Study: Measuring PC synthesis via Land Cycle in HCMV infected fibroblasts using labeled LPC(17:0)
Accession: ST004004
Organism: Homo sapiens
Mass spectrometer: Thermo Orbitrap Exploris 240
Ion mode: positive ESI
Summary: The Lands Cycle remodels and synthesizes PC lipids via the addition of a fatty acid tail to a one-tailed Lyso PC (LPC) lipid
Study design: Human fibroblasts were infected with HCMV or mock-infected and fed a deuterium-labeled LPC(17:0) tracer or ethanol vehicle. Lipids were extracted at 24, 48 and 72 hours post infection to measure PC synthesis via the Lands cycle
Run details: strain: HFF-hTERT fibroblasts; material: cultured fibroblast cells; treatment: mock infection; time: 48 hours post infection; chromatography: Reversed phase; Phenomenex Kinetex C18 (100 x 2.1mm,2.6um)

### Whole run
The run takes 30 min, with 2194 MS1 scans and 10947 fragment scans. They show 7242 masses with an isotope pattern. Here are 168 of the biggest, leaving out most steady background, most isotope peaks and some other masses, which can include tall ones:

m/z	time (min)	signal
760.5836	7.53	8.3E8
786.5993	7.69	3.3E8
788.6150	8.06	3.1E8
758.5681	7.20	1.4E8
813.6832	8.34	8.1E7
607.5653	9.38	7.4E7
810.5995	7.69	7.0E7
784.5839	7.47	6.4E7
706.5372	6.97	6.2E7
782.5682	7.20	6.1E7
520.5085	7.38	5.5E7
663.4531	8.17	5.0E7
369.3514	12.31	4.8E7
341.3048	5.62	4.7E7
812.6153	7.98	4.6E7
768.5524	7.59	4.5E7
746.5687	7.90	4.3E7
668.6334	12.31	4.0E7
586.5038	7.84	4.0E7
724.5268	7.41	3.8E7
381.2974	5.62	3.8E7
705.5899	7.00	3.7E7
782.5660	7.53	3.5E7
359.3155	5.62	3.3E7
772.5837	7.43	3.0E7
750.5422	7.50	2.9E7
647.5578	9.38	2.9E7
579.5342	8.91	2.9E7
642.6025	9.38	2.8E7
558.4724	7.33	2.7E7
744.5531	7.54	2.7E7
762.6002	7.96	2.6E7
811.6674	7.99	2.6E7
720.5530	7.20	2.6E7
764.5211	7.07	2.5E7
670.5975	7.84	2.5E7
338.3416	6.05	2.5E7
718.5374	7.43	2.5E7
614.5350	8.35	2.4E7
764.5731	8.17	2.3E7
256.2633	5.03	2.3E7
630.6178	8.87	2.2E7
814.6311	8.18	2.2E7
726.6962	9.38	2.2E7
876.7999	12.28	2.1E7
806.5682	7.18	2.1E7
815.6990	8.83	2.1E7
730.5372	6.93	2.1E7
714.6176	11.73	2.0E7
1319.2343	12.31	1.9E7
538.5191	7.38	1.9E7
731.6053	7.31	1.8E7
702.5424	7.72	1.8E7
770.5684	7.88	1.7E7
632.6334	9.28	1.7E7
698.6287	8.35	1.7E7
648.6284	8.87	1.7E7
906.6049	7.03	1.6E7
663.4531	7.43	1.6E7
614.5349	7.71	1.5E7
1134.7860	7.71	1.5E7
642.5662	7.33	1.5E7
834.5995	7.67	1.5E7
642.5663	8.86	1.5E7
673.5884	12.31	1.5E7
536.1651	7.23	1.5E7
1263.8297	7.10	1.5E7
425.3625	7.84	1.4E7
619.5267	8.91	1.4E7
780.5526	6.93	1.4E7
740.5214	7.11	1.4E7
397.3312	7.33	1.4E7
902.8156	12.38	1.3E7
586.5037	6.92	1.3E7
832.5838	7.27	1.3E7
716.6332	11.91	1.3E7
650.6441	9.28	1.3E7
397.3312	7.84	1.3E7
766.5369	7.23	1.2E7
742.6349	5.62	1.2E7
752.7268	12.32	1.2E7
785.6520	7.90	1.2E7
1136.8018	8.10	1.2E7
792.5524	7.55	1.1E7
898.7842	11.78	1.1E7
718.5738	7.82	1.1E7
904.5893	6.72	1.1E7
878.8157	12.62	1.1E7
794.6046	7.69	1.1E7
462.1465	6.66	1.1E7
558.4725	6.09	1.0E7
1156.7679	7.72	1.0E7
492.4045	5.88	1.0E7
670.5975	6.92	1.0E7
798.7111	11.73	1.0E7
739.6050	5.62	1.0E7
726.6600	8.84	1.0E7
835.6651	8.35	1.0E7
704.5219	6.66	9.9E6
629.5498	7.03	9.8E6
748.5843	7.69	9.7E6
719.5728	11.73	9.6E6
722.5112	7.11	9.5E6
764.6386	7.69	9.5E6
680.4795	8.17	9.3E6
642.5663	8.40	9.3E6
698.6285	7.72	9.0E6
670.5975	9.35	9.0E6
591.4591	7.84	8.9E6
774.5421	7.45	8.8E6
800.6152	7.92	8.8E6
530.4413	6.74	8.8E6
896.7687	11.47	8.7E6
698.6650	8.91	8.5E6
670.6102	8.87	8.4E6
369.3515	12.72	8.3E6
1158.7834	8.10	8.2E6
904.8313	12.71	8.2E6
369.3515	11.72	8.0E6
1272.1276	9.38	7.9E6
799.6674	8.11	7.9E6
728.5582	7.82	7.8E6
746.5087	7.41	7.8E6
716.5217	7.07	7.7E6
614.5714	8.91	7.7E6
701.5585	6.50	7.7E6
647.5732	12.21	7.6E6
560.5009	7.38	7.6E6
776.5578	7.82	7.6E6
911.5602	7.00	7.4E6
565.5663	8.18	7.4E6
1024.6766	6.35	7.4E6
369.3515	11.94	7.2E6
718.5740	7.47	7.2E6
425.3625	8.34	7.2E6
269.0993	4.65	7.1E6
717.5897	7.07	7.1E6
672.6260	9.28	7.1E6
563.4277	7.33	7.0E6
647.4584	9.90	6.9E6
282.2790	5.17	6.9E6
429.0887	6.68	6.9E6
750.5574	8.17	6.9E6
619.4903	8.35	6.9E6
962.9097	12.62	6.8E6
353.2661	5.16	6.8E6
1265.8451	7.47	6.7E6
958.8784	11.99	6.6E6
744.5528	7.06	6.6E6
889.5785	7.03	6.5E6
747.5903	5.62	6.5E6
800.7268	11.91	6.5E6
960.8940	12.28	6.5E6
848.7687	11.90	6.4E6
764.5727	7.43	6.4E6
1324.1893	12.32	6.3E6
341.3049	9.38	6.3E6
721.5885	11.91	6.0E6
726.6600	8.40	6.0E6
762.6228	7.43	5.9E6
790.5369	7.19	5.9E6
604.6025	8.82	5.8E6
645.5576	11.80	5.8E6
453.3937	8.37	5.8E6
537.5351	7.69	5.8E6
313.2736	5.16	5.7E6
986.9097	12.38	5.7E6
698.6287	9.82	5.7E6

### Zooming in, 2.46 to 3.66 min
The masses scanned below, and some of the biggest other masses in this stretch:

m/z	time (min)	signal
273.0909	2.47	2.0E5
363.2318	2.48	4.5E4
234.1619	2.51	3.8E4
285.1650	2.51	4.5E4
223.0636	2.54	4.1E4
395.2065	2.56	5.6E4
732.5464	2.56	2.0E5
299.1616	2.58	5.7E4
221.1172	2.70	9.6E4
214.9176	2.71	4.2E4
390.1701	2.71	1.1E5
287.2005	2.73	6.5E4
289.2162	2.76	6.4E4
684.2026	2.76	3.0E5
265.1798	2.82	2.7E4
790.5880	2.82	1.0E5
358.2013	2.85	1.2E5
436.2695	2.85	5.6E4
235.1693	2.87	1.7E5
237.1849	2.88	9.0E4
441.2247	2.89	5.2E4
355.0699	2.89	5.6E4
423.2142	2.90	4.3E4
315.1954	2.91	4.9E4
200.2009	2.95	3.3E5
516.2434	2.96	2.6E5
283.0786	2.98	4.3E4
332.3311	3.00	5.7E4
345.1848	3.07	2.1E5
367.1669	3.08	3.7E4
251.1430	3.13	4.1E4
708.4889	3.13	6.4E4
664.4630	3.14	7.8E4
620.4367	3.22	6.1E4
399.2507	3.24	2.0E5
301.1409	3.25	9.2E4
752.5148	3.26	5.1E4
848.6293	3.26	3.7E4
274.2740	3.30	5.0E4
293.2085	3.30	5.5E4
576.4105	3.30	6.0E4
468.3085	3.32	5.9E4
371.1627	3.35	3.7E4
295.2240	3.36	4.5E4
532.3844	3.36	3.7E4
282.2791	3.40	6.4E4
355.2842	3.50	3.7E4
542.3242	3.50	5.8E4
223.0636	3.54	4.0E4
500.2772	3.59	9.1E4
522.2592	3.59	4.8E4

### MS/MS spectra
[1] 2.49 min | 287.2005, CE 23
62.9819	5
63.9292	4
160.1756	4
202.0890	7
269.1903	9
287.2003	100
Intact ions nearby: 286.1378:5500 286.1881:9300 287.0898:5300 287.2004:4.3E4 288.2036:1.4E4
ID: Ion formula probably C19H27O2+.

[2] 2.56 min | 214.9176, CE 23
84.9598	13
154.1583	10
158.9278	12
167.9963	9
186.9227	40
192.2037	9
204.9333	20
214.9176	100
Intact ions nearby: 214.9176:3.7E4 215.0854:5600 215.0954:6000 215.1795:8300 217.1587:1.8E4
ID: Likely inorganic or metal-containing ion.

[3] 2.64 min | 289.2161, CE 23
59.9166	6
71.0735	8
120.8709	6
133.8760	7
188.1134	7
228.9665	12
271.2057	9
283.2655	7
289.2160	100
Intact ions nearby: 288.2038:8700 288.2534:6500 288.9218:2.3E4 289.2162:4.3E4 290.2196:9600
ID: The ion is C19H29O2+. This scan alone may not settle the call.

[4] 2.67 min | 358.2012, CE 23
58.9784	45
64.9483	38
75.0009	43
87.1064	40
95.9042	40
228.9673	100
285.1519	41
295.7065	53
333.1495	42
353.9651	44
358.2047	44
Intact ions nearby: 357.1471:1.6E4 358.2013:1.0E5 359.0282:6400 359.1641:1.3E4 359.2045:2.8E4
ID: Ion formula probably C21H28NO4+. Much of the strong signal is not assigned to this ion.

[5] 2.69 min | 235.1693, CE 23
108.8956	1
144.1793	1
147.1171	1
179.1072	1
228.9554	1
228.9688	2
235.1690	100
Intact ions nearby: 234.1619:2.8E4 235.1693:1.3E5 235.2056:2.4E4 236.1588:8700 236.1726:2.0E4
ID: Ion C15H23O2+, likely [M+H]+ of C15H22O2; structure open.

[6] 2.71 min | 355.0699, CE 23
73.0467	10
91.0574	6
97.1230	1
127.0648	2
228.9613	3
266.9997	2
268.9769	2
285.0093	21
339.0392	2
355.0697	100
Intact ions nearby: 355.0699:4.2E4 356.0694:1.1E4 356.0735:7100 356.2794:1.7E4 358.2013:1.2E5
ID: Likely siloxane background ion.

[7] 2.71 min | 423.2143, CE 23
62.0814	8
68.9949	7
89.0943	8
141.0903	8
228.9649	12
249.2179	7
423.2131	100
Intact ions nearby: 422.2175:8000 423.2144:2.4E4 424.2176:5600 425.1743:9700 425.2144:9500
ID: Ion formula probably C24H32NaO5+. This ion alone may not settle the call.

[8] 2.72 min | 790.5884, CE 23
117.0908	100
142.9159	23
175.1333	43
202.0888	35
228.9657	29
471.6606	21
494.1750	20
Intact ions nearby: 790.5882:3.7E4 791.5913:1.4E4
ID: Likely CC(O)COC(C)COC(C)COC(C)COC(C)COC(C)COC(C)COC(C)COC(C)COC(C)COC(C)COC(C)COC(C)CO (C39H80O14, [M+NH4]+). This scan alone may not settle the call.
Peaks: 175.1333 C9H19O3+; 117.0908 C6H13O2+
Structure candidates for C39H80O14 [M+NH4]+, most likely first: 71% CC(O)COC(C)COC(C)COC(C)COC(C)COC(C)COC(C)COC(C)COC(C)COC(C)COC(C)COC(C)COC(C)CO; 29% not listed

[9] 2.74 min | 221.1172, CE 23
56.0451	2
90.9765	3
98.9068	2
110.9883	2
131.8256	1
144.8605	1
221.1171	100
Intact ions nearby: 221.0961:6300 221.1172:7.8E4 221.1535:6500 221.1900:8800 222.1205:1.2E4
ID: Ion formula probably C13H17O3+. This scan alone may not settle the call.

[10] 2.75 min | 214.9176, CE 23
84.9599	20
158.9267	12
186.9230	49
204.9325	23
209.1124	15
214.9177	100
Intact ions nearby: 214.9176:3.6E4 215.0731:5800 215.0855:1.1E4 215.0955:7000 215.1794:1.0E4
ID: Likely inorganic or metal-containing ion. This scan alone may not settle the call. The spectrum may be mixed.

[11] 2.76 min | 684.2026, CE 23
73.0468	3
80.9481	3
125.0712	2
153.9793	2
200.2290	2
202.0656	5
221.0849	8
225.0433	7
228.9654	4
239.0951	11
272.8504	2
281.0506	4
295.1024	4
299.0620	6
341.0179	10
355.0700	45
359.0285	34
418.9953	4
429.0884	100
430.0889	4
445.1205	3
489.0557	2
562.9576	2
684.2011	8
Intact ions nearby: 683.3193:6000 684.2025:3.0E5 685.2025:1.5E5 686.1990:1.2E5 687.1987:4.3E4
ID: Likely siloxane background ion.

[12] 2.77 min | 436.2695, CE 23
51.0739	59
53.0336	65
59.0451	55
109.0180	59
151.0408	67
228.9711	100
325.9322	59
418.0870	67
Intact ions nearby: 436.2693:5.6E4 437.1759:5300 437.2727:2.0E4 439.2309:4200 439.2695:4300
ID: Ion formula probably C24H38NO6+. This ion alone may not settle the call. Much of the strong signal is not assigned to this ion.

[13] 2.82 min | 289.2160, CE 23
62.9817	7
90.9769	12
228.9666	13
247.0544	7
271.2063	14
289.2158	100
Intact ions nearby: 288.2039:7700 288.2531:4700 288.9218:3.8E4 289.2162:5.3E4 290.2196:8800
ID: The ion is C19H29O2+.

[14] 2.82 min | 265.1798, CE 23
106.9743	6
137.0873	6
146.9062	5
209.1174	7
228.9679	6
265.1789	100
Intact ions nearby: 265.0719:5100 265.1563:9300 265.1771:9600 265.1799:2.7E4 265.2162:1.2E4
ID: Ion formula probably C16H25O3+. The spectrum may be mixed.

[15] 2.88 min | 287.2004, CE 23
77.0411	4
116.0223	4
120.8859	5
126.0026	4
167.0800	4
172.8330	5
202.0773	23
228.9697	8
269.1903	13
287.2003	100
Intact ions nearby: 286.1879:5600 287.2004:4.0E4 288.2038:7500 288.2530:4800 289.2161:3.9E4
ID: Ion formula probably C19H27O2+. This scan alone may not settle the call.

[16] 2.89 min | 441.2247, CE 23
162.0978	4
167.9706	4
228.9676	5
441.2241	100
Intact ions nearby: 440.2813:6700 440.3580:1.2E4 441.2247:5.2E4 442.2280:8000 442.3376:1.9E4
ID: The ion is C24H34NaO6+. This scan alone may not settle the call.

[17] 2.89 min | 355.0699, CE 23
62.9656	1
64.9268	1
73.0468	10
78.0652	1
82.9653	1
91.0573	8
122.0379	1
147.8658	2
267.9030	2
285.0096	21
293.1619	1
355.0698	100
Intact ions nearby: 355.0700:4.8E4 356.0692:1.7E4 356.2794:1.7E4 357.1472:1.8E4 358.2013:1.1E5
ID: Likely siloxane background ion.

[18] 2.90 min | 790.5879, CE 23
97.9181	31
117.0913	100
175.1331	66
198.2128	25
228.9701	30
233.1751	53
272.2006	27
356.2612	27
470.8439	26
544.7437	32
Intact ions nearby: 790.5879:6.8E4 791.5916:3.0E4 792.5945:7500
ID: Ion formula probably C39H84NO14+. This scan alone may not settle the call.
Peaks: 272.2006 C18H26NO+; 233.1751 C12H25O4+; 175.1331 C9H19O3+; 117.0913 C6H13O2+

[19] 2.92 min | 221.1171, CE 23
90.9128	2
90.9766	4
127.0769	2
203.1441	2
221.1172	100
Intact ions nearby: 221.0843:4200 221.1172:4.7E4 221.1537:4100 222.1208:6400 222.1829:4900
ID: Ion formula probably C13H17O3+. This scan alone may not settle the call.

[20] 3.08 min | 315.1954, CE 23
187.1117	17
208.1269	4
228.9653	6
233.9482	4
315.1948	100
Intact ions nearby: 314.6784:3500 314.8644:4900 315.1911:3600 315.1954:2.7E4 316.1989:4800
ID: The ion is C20H27O3+.
Peaks: 315.1948 precursor; 187.1117 C13H15O+
Structure candidates for C20H26O3 [M+H]+, most likely first: 24% CC(C)c1ccc2c(c1)C(=O)CC1C(C)(C(=O)O)CCCC21C; 4% CCC1(CC=C2CCCc3cc(OC)ccc32)C(=O)CCC1O; 72% not listed

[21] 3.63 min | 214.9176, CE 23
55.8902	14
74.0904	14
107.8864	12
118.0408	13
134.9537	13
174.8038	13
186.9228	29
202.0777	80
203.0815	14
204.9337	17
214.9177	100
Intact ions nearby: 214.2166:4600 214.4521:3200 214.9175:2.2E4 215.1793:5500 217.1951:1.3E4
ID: Ion formula probably C5HClNaO4S+. This scan alone may not settle the call.

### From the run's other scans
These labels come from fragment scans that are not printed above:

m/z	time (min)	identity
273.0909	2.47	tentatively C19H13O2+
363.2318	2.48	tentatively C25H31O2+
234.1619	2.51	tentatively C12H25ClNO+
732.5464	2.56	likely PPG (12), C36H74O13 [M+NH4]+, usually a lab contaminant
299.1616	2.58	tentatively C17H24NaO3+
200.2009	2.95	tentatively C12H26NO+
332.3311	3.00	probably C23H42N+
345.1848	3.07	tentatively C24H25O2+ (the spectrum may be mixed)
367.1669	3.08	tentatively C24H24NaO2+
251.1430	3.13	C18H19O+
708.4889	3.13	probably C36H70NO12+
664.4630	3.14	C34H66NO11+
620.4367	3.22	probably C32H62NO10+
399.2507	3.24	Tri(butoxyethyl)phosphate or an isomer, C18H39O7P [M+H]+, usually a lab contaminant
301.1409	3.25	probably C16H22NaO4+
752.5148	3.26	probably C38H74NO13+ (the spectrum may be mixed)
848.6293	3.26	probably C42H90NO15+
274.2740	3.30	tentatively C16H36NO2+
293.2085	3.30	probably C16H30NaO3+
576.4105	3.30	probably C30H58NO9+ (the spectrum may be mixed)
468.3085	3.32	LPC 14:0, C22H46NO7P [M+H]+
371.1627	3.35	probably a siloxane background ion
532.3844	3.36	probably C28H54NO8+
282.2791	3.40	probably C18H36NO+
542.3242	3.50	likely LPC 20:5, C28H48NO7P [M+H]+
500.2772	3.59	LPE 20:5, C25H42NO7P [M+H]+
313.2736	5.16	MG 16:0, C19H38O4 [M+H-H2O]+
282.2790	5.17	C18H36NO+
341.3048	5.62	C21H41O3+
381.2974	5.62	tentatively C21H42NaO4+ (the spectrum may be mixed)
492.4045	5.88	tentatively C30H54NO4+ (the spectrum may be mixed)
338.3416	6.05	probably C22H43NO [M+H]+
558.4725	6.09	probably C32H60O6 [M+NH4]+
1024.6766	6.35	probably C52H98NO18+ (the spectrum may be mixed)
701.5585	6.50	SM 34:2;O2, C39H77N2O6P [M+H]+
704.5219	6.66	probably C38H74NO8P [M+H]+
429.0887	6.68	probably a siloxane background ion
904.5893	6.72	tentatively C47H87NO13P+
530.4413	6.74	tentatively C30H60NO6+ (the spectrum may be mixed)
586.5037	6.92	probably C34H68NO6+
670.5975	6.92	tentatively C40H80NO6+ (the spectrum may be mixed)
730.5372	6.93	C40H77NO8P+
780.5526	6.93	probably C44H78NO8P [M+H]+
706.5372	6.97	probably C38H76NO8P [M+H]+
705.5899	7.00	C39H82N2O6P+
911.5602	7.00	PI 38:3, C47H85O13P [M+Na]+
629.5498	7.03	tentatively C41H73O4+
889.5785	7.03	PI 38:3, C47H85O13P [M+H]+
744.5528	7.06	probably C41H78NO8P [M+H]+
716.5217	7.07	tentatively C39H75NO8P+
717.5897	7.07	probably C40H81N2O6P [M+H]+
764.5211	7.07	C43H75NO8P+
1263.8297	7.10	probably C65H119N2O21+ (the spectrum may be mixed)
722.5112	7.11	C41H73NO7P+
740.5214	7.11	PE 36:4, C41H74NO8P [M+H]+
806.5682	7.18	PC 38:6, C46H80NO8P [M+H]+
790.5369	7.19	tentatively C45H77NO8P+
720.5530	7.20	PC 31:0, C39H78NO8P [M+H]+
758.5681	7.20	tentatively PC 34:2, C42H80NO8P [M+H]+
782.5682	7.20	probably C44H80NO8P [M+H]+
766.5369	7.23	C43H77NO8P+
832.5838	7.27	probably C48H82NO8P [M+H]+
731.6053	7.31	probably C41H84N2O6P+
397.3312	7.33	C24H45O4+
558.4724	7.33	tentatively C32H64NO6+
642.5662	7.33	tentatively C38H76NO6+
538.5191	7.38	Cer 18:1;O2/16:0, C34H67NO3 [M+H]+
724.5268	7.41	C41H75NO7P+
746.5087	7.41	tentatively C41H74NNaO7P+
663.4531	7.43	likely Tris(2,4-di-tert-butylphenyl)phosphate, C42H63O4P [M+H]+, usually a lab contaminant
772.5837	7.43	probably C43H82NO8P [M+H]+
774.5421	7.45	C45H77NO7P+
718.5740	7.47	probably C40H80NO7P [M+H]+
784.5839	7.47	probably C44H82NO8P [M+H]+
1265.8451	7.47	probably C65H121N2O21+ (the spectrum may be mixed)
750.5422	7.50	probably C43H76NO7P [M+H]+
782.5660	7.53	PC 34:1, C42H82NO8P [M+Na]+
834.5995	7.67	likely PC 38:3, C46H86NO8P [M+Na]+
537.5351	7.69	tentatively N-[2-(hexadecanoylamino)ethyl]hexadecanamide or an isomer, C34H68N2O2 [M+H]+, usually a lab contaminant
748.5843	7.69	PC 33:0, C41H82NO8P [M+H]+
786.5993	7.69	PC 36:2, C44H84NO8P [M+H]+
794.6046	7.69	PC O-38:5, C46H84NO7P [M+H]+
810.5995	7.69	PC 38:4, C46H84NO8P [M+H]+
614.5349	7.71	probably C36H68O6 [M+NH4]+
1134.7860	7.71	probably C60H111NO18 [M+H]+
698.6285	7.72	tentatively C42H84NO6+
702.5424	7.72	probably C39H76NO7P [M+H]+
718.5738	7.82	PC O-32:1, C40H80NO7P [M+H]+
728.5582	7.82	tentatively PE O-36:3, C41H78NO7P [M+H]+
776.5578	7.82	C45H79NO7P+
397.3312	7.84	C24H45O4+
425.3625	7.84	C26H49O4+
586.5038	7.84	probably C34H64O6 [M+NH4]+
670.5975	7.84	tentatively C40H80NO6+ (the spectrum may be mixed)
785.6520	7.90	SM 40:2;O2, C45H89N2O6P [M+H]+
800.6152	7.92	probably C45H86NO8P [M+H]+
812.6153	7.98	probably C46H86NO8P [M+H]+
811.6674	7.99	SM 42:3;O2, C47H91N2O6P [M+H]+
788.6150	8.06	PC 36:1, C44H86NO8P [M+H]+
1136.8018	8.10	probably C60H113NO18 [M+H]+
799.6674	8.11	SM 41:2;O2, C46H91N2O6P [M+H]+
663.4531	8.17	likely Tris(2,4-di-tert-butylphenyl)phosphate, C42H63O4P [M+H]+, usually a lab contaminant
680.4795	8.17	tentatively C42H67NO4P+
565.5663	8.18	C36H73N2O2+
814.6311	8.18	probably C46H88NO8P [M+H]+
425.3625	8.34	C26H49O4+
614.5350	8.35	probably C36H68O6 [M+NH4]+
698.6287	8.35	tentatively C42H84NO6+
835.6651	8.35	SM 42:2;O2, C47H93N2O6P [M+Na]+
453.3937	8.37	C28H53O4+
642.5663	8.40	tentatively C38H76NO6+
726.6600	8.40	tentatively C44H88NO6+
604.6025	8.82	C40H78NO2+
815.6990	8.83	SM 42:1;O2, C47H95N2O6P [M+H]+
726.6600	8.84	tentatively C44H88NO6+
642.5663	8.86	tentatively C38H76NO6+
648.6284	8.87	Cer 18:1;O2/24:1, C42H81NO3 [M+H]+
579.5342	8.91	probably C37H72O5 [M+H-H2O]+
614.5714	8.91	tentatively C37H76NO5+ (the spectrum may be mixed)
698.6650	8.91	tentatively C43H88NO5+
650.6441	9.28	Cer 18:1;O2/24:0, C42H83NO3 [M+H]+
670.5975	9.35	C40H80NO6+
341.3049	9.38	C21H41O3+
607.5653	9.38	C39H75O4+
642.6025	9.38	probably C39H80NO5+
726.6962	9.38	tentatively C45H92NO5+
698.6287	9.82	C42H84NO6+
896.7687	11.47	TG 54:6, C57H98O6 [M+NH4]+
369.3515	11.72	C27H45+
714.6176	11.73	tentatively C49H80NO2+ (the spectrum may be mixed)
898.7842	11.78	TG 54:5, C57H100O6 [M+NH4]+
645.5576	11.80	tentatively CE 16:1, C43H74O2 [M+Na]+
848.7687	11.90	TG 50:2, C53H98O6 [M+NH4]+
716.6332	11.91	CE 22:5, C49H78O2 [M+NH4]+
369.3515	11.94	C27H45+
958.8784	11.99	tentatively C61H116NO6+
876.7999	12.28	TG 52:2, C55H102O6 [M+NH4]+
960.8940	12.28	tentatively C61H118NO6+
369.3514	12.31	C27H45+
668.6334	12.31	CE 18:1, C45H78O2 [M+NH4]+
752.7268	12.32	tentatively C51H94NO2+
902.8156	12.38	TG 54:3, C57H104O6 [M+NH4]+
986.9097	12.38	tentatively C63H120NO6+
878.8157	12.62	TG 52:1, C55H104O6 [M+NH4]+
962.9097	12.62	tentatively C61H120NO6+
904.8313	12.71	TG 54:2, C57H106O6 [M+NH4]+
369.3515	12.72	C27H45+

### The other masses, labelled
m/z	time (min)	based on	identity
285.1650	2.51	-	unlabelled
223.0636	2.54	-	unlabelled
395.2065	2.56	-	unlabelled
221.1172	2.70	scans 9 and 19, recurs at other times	tentatively C13H17O3+ (perhaps background, or a peak's tail)
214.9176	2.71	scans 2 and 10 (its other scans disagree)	probably an inorganic or metal-containing ion
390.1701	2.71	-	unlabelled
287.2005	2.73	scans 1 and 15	tentatively C19H27O2+
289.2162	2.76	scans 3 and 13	probably C19H29O2+
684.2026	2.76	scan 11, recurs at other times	probably a siloxane background ion (perhaps background, or a peak's tail)
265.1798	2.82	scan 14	tentatively C16H25O3+ (the spectrum may be mixed)
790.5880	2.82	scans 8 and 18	likely CC(O)COC(C)COC(C)COC(C)COC(C)COC(C)COC(C)COC(C)COC(C)COC(C)COC(C)COC(C)COC(C)CO, C39H80O14 [M+NH4]+, usually a lab contaminant
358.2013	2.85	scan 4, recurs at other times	tentatively C21H28NO4+ (the spectrum may be mixed) (perhaps background, or a peak's tail)
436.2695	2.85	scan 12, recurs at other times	tentatively C24H38NO6+ (the spectrum may be mixed) (perhaps background, or a peak's tail)
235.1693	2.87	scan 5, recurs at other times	probably C15H22O2 [M+H]+ (perhaps background, or a peak's tail)
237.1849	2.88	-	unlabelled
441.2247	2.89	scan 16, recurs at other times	probably C24H34NaO6+ (perhaps background, or a peak's tail)
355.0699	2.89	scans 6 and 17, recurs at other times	probably a siloxane background ion (perhaps background, or a peak's tail)
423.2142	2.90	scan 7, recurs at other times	tentatively C24H32NaO5+ (perhaps background, or a peak's tail)
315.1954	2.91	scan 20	C20H27O3+
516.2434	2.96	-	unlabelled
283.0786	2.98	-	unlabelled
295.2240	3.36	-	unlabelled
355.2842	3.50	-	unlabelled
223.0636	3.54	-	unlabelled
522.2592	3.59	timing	probably [M+Na]+ of the molecule that gives 500.2772 (LPE 20:5)
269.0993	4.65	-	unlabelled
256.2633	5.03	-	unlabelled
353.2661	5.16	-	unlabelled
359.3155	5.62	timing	probably [M+H]+ of the molecule that gives 381.2974 (tentatively C21H42O4)
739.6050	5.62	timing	probably [2M+Na]+ of the molecule that gives 381.2974 (tentatively C21H42O4)
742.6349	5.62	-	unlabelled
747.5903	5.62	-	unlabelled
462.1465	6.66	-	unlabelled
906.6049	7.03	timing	probably [M+NH4]+ of the molecule that gives 889.5785 (PI 38:3)
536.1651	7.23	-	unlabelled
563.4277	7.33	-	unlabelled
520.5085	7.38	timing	probably [M+H-H2O]+ of the molecule that gives 538.5191 (Cer 18:1;O2/16:0)
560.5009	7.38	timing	probably [M+Na]+ of the molecule that gives 538.5191 (Cer 18:1;O2/16:0)
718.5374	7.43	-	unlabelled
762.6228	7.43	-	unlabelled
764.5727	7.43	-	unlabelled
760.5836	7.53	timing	probably [M+H]+ of the molecule that gives 782.5660 (PC 34:1)
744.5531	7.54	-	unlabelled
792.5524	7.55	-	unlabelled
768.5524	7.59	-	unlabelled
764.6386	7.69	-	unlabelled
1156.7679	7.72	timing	probably [M+Na]+ of the molecule that gives 1134.7860 (C60H111NO18)
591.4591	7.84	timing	probably [M+Na]+ of the molecule that gives 586.5038 (C34H64O6)
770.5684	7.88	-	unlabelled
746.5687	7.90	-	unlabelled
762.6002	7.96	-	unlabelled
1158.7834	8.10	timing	probably [M+Na]+ of the molecule that gives 1136.8018 (C60H113NO18)
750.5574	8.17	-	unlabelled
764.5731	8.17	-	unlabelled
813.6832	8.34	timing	probably [M+H]+ of the molecule that gives 835.6651 (SM 42:2;O2)
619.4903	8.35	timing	probably [M+Na]+ of the molecule that gives 614.5350 (C36H68O6)
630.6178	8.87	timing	probably [M+H-H2O]+ of the molecule that gives 648.6284 (Cer 18:1;O2/24:1)
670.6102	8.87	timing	probably [M+Na]+ of the molecule that gives 648.6284 (Cer 18:1;O2/24:1)
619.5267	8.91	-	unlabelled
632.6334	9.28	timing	probably [M+H-H2O]+ of the molecule that gives 650.6441 (Cer 18:1;O2/24:0)
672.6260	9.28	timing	probably [M+Na]+ of the molecule that gives 650.6441 (Cer 18:1;O2/24:0)
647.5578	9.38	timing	probably [M+Na]+ of the molecule that gives 642.6025 (C39H76O5)
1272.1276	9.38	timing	probably [2M+Na]+ of the molecule that gives 642.6025 (C39H76O5)
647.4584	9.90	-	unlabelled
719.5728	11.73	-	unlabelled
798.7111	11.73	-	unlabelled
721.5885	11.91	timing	probably [M+Na]+ of the molecule that gives 716.6332 (CE 22:5)
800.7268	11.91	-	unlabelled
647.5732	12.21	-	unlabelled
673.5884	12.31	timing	probably [M+Na]+ of the molecule that gives 668.6334 (CE 18:1)
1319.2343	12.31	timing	probably [2M+NH4]+ of the molecule that gives 668.6334 (CE 18:1)
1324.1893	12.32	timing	probably [2M+Na]+ of the molecule that gives 668.6334 (CE 18:1)

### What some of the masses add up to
- At 3.59 min, 2 masses probably come from one molecule, LPE 20:5 (C25H42NO7P): 500.2772 [M+H]+ and 522.2592 [M+Na]+.
- At 5.62 min, 3 masses probably come from one molecule, C21H42O4: 381.2974 [M+Na]+, 359.3155 [M+H]+ and 739.6050 [2M+Na]+.
- At 7.03 min, 2 masses probably come from one molecule, PI 38:3 (C47H85O13P): 889.5785 [M+H]+ and 906.6049 [M+NH4]+.
- At 7.38 min, 3 masses probably come from one molecule, Cer 18:1;O2/16:0 (C34H67NO3): 538.5191 [M+H]+, 560.5009 [M+Na]+ and 520.5085 [M+H-H2O]+.
- At 7.53 min, 2 masses probably come from one molecule, PC 34:1 (C42H82NO8P): 782.5660 [M+Na]+ and 760.5836 [M+H]+.
- At 7.71 min, 2 masses probably come from one molecule, C60H111NO18: 1134.7860 [M+H]+ and 1156.7679 [M+Na]+.
- At 7.84 min, 2 masses probably come from one molecule, C34H64O6: 586.5038 [M+NH4]+ and 591.4591 [M+Na]+.
- At 8.10 min, 2 masses probably come from one molecule, C60H113NO18: 1136.8018 [M+H]+ and 1158.7834 [M+Na]+.
- At 8.35 min, 2 masses probably come from one molecule, SM 42:2;O2 (C47H93N2O6P): 835.6651 [M+Na]+ and 813.6832 [M+H]+.
- At 8.35 min, 2 masses probably come from one molecule, C36H68O6: 614.5350 [M+NH4]+ and 619.4903 [M+Na]+.
- At 8.87 min, 3 masses probably come from one molecule, Cer 18:1;O2/24:1 (C42H81NO3): 648.6284 [M+H]+, 670.6102 [M+Na]+ and 630.6178 [M+H-H2O]+.
- At 9.28 min, 3 masses probably come from one molecule, Cer 18:1;O2/24:0 (C42H83NO3): 650.6441 [M+H]+, 672.6260 [M+Na]+ and 632.6334 [M+H-H2O]+.
- At 9.38 min, 3 masses probably come from one molecule, C39H76O5: 642.6025 [M+NH4]+, 647.5578 [M+Na]+ and 1272.1276 [2M+Na]+.
- At 11.91 min, 2 masses probably come from one molecule, CE 22:5 (C49H78O2): 716.6332 [M+NH4]+ and 721.5885 [M+Na]+.
- At 12.31 min, 4 masses probably come from one molecule, CE 18:1 (C45H78O2): 668.6334 [M+NH4]+, 673.5884 [M+Na]+, 1324.1893 [2M+Na]+ and 1319.2343 [2M+NH4]+.